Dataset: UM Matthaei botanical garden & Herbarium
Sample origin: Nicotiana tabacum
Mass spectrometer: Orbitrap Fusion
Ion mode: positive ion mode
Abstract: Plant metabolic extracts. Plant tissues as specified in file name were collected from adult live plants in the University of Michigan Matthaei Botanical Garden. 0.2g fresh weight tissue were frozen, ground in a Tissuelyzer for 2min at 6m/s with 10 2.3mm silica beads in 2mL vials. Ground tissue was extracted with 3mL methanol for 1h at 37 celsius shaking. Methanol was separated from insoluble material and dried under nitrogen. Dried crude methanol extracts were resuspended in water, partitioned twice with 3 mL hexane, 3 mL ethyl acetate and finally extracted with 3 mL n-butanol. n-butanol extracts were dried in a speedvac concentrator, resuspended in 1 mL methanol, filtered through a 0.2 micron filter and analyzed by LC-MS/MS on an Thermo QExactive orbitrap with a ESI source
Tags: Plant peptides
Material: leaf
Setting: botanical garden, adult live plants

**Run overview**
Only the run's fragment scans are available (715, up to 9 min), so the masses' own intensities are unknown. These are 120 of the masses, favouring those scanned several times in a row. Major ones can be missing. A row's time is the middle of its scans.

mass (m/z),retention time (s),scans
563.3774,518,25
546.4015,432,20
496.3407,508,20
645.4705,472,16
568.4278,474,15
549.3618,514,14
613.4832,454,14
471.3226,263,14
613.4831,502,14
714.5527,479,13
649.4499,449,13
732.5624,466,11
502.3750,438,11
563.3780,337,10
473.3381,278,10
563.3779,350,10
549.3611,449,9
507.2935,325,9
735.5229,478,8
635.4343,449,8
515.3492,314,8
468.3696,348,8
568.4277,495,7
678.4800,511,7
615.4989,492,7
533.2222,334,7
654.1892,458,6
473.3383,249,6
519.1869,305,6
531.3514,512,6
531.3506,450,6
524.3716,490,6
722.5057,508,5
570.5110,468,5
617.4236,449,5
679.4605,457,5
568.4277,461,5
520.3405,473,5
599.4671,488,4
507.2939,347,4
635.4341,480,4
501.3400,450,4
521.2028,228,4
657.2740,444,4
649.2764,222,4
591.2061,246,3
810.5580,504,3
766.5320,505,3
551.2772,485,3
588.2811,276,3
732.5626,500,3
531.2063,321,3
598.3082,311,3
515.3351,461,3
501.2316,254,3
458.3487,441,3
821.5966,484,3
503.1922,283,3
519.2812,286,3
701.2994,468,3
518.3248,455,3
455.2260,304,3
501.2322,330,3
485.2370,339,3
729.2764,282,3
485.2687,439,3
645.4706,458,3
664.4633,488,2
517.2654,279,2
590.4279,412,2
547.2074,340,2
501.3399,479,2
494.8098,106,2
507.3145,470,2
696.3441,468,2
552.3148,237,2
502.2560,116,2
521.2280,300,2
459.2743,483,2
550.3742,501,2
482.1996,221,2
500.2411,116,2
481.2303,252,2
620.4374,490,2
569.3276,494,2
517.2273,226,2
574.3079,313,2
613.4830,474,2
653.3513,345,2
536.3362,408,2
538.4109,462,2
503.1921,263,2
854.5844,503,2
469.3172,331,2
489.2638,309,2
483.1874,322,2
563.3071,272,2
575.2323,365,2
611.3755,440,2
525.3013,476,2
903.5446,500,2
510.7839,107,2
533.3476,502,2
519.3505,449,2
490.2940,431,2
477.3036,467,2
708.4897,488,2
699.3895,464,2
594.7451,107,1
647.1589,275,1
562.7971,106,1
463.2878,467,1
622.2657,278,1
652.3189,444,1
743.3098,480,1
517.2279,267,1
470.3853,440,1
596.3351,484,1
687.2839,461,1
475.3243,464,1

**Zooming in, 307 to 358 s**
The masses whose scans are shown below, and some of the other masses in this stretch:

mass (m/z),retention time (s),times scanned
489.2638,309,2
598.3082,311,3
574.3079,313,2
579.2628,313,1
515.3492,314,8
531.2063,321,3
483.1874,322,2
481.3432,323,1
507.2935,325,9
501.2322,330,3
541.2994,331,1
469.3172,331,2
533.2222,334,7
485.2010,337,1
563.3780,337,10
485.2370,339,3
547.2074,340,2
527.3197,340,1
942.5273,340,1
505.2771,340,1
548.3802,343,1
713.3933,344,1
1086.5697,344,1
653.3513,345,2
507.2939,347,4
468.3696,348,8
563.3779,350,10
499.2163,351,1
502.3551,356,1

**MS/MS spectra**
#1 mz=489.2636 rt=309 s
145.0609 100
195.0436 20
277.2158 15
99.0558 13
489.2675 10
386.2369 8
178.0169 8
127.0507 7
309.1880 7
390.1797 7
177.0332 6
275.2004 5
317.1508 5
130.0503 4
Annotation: Low-mass fragments fit 145.0609 C5H9N2O3+, 127.0507 C5H7N2O2+, 99.0558 C4H7N2O+.

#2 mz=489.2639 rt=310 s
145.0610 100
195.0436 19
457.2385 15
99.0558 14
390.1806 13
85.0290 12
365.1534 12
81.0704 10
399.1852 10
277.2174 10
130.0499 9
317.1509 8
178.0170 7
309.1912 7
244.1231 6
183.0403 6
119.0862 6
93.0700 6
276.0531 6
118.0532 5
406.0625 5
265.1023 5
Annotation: Losses from the precursor: CH4O to 457.2385. Low-mass fragments fit 145.0610 C5H9N2O3+, 130.0499 C5H8NO3+, 119.0862 C9H11+, 99.0558 C4H7N2O+, 93.0700 C7H9+, 85.0290 C4H5O2+, 81.0704 C6H9+.

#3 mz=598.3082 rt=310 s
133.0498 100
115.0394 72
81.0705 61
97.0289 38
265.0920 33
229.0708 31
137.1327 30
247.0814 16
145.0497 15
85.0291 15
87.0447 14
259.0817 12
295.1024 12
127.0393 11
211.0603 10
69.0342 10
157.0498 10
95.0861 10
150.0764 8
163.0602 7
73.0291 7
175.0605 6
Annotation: Likely formula C26H44O14 ([M+NH4]+, ion C26H48NO14+). Estimated probability 1.00. Class: Prenol lipids.
Assigned peaks:
- 69.0342: C4H5O+
- 73.0291: C3H5O2+
- 81.0705: C6H9+
- 85.0291: C4H5O2+
- 87.0447: C4H7O2+
- 95.0861: C7H11+
- 97.0289: C5H5O2+
- 115.0394: C5H7O3+
- 127.0393: C6H7O3+
- 133.0498: C5H9O4+
- 137.1327: C10H17+
- 145.0497: C6H9O4+
- 150.0764: C5H12NO4+
- 157.0498: C7H9O4+
- 163.0602: C6H11O5+
- 175.0605: C7H11O5+
- 211.0603: C10H11O5+
- 229.0708: C10H13O6+
- 247.0814: C10H15O7+
- 259.0817: C11H15O7+
- 265.0920: C10H17O8+
- 295.1024: C11H19O9+

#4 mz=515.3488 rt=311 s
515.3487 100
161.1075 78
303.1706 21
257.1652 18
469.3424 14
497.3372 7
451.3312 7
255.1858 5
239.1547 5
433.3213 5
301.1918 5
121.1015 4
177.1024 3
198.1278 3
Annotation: Formula candidates: C30H47N2O5+ 0.83. If right, neutral C30H46N2O5, [M+H]+. Under C30H47N2O5+: fragments: 497.3372 C30H45N2O4+, 469.3424 C29H45N2O3+, 303.1706 C17H23N2O3+, 301.1918 C18H25N2O2+, 257.1652 C16H21N2O+, 255.1858 C17H23N2+, 239.1547 C16H19N2+, 198.1278 C14H16N+, 177.1024 C10H13N2O+, 161.1075 C10H13N2+, 121.1015 C9H13+.

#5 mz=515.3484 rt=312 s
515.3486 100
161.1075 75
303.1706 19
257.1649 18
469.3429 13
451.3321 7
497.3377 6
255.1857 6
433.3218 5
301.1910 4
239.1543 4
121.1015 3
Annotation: Best formula C30H46N2O5 as [M+H]+; not identified further.
Assigned peaks:
- 121.1015: C9H13+
- 161.1075: C10H13N2+
- 239.1543: C16H19N2+
- 255.1857: C17H23N2+
- 257.1649: C16H21N2O+
- 301.1910: C18H25N2O2+
- 303.1706: C17H23N2O3+
- 433.3218: C29H41N2O+
- 469.3429: C29H45N2O3+ (loss of CH2O2)
- 497.3377: C30H45N2O4+ (loss of H2O)
- 515.3486: C30H47N2O5+ (precursor)

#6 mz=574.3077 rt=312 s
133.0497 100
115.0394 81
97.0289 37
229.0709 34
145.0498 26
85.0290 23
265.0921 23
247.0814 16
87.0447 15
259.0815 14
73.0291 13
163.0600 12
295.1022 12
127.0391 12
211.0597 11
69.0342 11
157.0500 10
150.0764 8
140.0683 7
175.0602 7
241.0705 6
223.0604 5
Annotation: Likely formula C24H44O14 ([M+NH4]+, ion C24H48NO14+). Estimated probability 0.99. Class: Fatty Acyls.
Assigned peaks:
- 69.0342: C4H5O+
- 73.0291: C3H5O2+
- 85.0290: C4H5O2+
- 87.0447: C4H7O2+
- 97.0289: C5H5O2+
- 115.0394: C5H7O3+
- 127.0391: C6H7O3+
- 133.0497: C5H9O4+
- 145.0498: C6H9O4+
- 150.0764: C5H12NO4+
- 157.0500: C7H9O4+
- 163.0600: C6H11O5+
- 175.0602: C7H11O5+
- 223.0604: C11H11O5+
- 229.0709: C10H13O6+
- 247.0814: C10H15O7+
- 259.0815: C11H15O7+
- 265.0921: C10H17O8+
- 295.1022: C11H19O9+

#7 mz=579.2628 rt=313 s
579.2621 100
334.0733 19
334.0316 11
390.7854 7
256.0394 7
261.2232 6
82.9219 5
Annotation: Appears at about the same time as scan 6, and together they fit one molecule, C24H44O14, as [M+NH4]+ there and [M+Na]+ here. So this ion is probably C24H44NaO14+.

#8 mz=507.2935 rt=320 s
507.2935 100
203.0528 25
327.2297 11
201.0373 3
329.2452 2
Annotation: Likely formula C26H44O8 ([M+Na]+, ion C26H44NaO8+). Estimated probability 0.99. Class: Prenol lipids.
Assigned peaks:
- 201.0373: C6H10NaO6+
- 203.0528: C6H12NaO6+
- 327.2297: C20H32NaO2+
- 329.2452: C20H34NaO2+
- 507.2935: C26H44NaO8+ (precursor)

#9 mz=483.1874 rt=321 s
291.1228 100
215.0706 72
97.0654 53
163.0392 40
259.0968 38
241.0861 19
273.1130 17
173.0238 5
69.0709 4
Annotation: Likely formula C23H30O11 ([M+H]+, ion C23H31O11+). Estimated probability 0.71.
Assigned peaks:
- 69.0709: C5H9+
- 97.0654: C6H9O+
- 163.0392: C9H7O3+
- 215.0706: C13H11O3+
- 241.0861: C15H13O3+
- 259.0968: C15H15O4+
- 273.1130: C16H17O4+
- 291.1228: C16H19O5+

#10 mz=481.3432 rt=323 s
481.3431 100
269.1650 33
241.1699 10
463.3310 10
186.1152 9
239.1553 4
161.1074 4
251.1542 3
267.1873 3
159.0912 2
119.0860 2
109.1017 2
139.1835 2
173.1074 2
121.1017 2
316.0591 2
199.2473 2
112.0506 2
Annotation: Low-mass fragments fit 173.1074 C11H13N2+, 161.1074 C10H13N2+, 121.1017 C9H13+, 119.0860 C9H11+, 109.1017 C8H13+.

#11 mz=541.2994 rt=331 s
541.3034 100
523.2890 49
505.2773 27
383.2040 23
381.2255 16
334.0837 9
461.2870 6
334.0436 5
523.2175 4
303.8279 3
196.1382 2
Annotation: Formula candidates: C23H45N2O12+ 0.11.

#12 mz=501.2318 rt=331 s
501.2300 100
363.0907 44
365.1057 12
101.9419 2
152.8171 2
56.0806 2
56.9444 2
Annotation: Tentative composition C22H38NaO11+. A better scan would help confirm this. Estimated probability 0.69.
Assigned peaks:
- 363.0907: C12H20NaO11+
- 365.1057: C12H22NaO11+
- 501.2300: C22H38NaO11+ (precursor)

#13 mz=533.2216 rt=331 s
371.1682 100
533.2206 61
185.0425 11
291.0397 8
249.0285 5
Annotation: Likely formula C22H38O13 ([M+Na]+, ion C22H38NaO13+). Estimated probability 0.98. Class: Saccharolipids.
Candidates for C22H38O13 [M+Na]+, with the chance of each:
- CC(C)CC(=O)OC1C(CO)OC(OC2(CO)OC(CO)C(O)C2O)C(OC(=O)CC(C)C)C1O 0.07
- CCC(C)C(=O)OC1C(O)C(OC2(CO)OC(CO)C(O)C2O)OC(CO)C1OC(=O)CC(C)C 0.06
- CC(C)CC(=O)OC1C(CO)OC(OC2(CO)OC(CO)C(O)C2O)C(O)C1OC(=O)CC(C)C 0.06
- CCC(C)C(=O)OC1C(CO)OC(OC2(CO)OC(CO)C(O)C2O)C(OC(=O)C(C)CC)C1O 0.05
- not listed 0.76
Assigned peaks:
- 185.0425: C6H10NaO5+
- 371.1682: C16H28NaO8+
- 533.2206: C22H38NaO13+ (precursor)

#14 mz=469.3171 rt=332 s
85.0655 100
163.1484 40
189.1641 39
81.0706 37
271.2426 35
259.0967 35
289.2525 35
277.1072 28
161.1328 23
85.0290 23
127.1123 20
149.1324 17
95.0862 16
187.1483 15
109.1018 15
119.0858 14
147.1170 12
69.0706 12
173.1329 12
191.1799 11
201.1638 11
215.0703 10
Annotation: Low-mass fragments fit 173.1329 C13H17+, 163.1484 C12H19+, 161.1328 C12H17+, 149.1324 C11H17+, 147.1170 C11H15+, 127.1123 C8H15O+, 119.0858 C9H11+, 109.1018 C8H13+, 95.0862 C7H11+, 85.0655 C5H9O+, 85.0290 C4H5O2+, 81.0706 C6H9+, 69.0706 C5H9+. Formula candidates: C26H45O7+ 0.50. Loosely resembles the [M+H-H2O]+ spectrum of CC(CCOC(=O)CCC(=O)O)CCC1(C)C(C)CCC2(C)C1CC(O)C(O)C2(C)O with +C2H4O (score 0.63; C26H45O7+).

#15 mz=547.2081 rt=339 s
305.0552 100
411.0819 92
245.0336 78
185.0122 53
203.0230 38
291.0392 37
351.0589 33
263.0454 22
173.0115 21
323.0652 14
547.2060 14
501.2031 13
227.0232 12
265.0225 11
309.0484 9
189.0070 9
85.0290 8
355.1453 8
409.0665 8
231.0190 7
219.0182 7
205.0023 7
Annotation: Losses from the precursor: CH2O2 to 501.2031. Low-mass fragments fit 85.0290 C4H5O2+.

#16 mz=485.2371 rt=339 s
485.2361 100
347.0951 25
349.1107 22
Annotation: [M+Na]+ of C22H38O10; a weak lead is Linalool-3-Rutinoside, C=CC(C)(CCC=C(C)C)OC1OC(COC2OC(C)C(O)C(O)C2O)C(O)C(O)C1O or something close to it. Estimated probability 0.51.
Candidates for C22H38O10 [M+Na]+, with the chance of each:
- Linalool-3-Rutinoside, C=CC(C)(CCC=C(C)C)OC1OC(COC2OC(C)C(O)C(O)C2O)C(O)C(O)C1O 0.27
- C=CC(C)(CCC=C(C)C)OC1OC(CO)C(O)C(OC2OC(C)C(O)C(O)C2O)C1O 0.05
- C=CC(C)(CCC=C(C)C)OC1OC(CO)C(O)C(O)C1OC1OC(C)C(O)C(O)C1O 0.04
- not listed 0.64
Assigned peaks:
- 347.0951: C12H20NaO10+
- 349.1107: C12H22NaO10+
- 485.2361: C22H38NaO10+ (precursor)

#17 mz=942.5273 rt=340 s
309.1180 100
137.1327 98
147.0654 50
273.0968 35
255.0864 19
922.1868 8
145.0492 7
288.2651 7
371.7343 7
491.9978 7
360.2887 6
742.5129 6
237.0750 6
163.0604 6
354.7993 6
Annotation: Likely formula C22H38O10 ([2M+NH4]+, ion C44H80NO20+). Another ion of the same compound would help confirm this. Estimated probability 0.91.
Assigned peaks:
- 137.1327: C10H17+
- 145.0492: C6H9O4+
- 147.0654: C6H11O4+
- 163.0604: C6H11O5+
- 255.0864: C12H15O6+
- 273.0968: C12H17O7+
- 309.1180: C12H21O9+
- 742.5129: C40H72NO11+

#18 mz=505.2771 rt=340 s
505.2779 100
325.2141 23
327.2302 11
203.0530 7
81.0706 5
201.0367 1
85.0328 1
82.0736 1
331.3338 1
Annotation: Tentative composition C26H42NaO8+. Another ion of the same compound would help confirm this. Estimated probability 0.79.
Assigned peaks:
- 81.0706: C6H9+
- 203.0530: C6H12NaO6+
- 325.2141: C20H30NaO2+
- 327.2302: C20H32NaO2+
- 505.2779: C26H42NaO8+ (precursor)

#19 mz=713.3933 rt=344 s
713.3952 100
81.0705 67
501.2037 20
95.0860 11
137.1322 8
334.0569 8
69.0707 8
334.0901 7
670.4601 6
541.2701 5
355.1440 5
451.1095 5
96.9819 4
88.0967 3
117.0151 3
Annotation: Tentative composition C36H58NO13+. What was isolated is the M+1 isotope of that ion. Estimated probability 0.59.

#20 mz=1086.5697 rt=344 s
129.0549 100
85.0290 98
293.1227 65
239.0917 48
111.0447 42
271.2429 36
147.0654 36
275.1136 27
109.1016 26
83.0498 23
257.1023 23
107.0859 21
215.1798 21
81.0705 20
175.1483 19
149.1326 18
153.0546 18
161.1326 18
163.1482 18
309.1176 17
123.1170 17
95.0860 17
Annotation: Ion formula C50H88NO24+; adduct and structure open. Estimated probability 1.00. Class: Prenol lipids.
Assigned peaks:
- 81.0705: C6H9+
- 83.0498: C5H7O+
- 85.0290: C4H5O2+
- 95.0860: C7H11+
- 107.0859: C8H11+
- 109.1016: C8H13+
- 111.0447: C6H7O2+
- 123.1170: C9H15+
- 129.0549: C6H9O3+
- 147.0654: C6H11O4+
- 149.1326: C11H17+
- 153.0546: C8H9O3+
- 161.1326: C12H17+
- 163.1482: C12H19+
- 175.1483: C13H19+
- 215.1798: C16H23+
- 239.0917: C12H15O5+
- 257.1023: C12H17O6+
- 271.2429: C20H31+
- 275.1136: C12H19O7+
- 293.1227: C22H15N+•
- 309.1176: C22H15NO+•

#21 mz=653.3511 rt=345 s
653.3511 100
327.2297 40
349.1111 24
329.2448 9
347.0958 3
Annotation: Likely formula C32H54O12 ([M+Na]+, ion C32H54NaO12+). Estimated probability 0.98. Class: Prenol lipids.
Assigned peaks:
- 327.2297: C20H32NaO2+
- 347.0958: C12H20NaO10+
- 349.1111: C12H22NaO10+
- 653.3511: C32H54NaO12+ (precursor)

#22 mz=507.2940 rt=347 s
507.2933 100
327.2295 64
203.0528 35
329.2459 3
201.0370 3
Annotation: Likely formula C26H44O8 ([M+Na]+, ion C26H44NaO8+). Estimated probability 0.99. Class: Prenol lipids.
Assigned peaks:
- 201.0370: C6H10NaO6+
- 203.0528: C6H12NaO6+
- 327.2295: C20H32NaO2+
- 329.2459: C20H34NaO2+
- 507.2933: C26H44NaO8+ (precursor)

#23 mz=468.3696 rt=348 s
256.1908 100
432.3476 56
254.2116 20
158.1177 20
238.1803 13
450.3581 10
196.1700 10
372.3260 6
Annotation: Tentative composition C27H50NO5+. Estimated probability 0.68.
Assigned peaks:
- 158.1177: C8H16NO2+
- 196.1700: C12H22NO+
- 238.1803: C14H24NO2+
- 254.2116: C15H28NO2+
- 256.1908: C14H26NO3+
- 372.3260: C25H42NO+
- 432.3476: C27H46NO3+ (loss of 2 H2O)
- 450.3581: C27H48NO4+ (loss of H2O)

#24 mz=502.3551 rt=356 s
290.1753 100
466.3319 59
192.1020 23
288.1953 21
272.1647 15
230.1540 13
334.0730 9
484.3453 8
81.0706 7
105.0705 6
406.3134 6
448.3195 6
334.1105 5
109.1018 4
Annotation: Formula candidates: C30H48NO5+ 0.60. Under C30H48NO5+: assigned product ions: 484.3453 C30H46NO4+, 466.3319 C30H44NO3+, 406.3134 C28H40NO+, 290.1753 C17H24NO3+, 272.1647 C17H22NO2+, 230.1540 C15H20NO+, 192.1020 C11H14NO2+, 109.1018 C8H13+, 105.0705 C8H9+, 81.0706 C6H9+.

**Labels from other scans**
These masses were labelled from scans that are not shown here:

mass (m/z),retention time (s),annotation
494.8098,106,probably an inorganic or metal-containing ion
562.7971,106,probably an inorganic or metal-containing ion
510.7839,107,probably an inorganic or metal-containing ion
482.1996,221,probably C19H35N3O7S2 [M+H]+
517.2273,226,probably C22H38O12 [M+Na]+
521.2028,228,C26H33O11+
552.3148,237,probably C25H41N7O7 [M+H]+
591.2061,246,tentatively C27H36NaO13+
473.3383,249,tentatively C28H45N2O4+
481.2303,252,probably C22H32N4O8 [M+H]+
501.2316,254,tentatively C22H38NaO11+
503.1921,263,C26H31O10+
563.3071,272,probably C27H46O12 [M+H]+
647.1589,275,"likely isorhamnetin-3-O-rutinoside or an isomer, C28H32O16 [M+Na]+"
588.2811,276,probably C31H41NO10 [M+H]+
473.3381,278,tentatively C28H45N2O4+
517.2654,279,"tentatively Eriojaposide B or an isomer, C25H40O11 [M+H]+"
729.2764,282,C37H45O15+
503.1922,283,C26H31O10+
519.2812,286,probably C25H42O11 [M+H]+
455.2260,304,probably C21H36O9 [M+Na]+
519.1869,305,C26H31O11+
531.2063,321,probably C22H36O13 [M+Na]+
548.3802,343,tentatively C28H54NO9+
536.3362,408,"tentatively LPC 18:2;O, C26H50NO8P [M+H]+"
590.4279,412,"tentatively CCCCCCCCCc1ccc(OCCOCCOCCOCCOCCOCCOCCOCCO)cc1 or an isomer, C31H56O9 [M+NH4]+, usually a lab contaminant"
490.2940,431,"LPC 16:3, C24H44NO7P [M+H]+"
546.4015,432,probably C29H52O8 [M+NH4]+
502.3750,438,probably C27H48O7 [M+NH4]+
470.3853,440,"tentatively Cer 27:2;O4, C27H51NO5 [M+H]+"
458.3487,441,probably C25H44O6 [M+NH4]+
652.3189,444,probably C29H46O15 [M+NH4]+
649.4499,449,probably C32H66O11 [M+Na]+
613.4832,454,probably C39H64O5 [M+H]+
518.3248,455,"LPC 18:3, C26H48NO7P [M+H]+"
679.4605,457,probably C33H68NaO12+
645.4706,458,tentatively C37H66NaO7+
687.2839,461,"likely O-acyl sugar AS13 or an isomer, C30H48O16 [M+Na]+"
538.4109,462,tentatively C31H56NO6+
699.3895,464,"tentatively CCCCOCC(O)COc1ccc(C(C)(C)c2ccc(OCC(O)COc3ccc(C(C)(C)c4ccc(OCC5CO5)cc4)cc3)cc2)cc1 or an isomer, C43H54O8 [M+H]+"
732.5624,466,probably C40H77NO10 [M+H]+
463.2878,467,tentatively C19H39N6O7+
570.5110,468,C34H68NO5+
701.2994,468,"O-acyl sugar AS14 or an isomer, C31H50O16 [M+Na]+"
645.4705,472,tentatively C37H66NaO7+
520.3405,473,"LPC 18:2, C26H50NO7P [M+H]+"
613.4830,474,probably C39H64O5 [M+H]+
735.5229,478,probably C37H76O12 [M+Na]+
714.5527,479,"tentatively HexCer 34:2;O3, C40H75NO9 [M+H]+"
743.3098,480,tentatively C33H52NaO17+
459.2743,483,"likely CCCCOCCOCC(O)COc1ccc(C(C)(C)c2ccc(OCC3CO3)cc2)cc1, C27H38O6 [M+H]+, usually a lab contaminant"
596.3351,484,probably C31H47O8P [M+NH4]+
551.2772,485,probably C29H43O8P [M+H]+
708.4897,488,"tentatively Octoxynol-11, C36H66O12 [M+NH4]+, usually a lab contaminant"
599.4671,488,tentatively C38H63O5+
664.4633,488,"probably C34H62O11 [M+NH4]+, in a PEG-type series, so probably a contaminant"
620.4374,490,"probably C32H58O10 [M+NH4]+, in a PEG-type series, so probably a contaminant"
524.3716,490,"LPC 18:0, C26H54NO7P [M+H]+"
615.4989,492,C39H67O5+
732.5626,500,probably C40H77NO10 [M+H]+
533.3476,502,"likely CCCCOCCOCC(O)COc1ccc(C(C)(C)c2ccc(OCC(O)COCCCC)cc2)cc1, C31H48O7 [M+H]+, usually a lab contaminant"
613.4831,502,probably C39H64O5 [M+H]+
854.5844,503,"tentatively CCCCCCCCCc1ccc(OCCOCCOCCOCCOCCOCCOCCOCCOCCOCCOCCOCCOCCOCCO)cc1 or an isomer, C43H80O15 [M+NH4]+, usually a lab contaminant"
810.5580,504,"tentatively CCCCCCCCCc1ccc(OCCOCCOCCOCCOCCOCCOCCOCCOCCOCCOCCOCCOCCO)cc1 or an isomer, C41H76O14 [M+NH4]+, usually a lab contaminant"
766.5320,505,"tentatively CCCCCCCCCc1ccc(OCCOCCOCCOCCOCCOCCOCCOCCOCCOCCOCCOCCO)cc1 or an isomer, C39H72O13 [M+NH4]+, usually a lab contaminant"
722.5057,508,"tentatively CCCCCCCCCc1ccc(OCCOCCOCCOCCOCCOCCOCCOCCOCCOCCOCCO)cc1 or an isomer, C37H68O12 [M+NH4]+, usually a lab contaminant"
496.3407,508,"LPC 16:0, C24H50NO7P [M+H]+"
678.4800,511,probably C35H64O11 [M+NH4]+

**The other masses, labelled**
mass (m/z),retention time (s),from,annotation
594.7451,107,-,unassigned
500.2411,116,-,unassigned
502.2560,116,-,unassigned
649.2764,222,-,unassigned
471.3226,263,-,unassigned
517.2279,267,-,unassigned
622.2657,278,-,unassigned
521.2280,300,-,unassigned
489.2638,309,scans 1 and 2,unassigned
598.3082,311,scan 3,probably C26H44O14 [M+NH4]+
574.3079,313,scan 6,probably C24H44O14 [M+NH4]+
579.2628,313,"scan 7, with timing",probably [M+Na]+ of the molecule that gives 574.3079 (C24H44O14)
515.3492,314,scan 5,probably C30H46N2O5 [M+H]+
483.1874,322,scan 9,probably C23H30O11 [M+H]+
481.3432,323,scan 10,unassigned
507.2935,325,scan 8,probably C26H44O8 [M+Na]+
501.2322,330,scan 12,tentatively C22H38NaO11+
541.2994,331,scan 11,unassigned
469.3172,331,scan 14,unassigned
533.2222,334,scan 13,probably C22H38O13 [M+Na]+
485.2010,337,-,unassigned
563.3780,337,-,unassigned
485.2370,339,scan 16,"tentatively Linalool-3-Rutinoside or an isomer, C22H38O10 [M+Na]+"
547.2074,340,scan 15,unassigned
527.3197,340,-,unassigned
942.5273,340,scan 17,probably C22H38O10 [2M+NH4]+
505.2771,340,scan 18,tentatively C26H42NaO8+
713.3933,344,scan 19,perhaps an isotope peak of C36H58NO13+
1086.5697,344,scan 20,C50H88NO24+
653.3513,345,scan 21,probably C32H54O12 [M+Na]+
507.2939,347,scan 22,probably C26H44O8 [M+Na]+
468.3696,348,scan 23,tentatively C27H50NO5+
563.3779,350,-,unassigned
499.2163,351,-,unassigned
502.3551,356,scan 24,unassigned
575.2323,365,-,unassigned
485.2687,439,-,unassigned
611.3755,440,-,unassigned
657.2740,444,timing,probably [M+Na]+ of the molecule that gives 652.3189 (C29H46O15)
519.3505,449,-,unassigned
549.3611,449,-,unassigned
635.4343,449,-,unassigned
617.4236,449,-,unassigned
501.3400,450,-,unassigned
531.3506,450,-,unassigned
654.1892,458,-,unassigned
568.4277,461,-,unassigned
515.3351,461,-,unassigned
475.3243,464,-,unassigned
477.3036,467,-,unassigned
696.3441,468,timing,probably [M+NH4]+ of the molecule that gives 701.2994 (O-acyl sugar AS14 or an isomer)
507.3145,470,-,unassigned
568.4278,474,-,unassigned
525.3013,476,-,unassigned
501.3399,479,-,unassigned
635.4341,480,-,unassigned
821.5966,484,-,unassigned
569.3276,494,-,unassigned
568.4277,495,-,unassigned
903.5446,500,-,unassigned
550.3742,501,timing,"probably [M+NH4]+ of the molecule that gives 533.3476 (C31H48O7), usually a lab contaminant"
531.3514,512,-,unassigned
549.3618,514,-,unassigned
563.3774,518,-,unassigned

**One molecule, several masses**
- At 313 s, 2 masses probably come from one molecule, C24H44O14: 574.3079 [M+NH4]+ and 579.2628 [M+Na]+.
- At 444 s, 2 masses probably come from one molecule, C29H46O15: 652.3189 [M+NH4]+ and 657.2740 [M+Na]+.
- At 468 s, 2 masses probably come from one molecule, O-acyl sugar AS14 or an isomer (C31H50O16): 701.2994 [M+Na]+ and 696.3441 [M+NH4]+.
- At 502 s, 2 masses probably come from one molecule, likely CCCCOCCOCC(O)COc1ccc(C(C)(C)c2ccc(OCC(O)COCCCC)cc2)cc1 (C31H48O7), usually a lab contaminant: 533.3476 [M+H]+ and 550.3742 [M+NH4]+.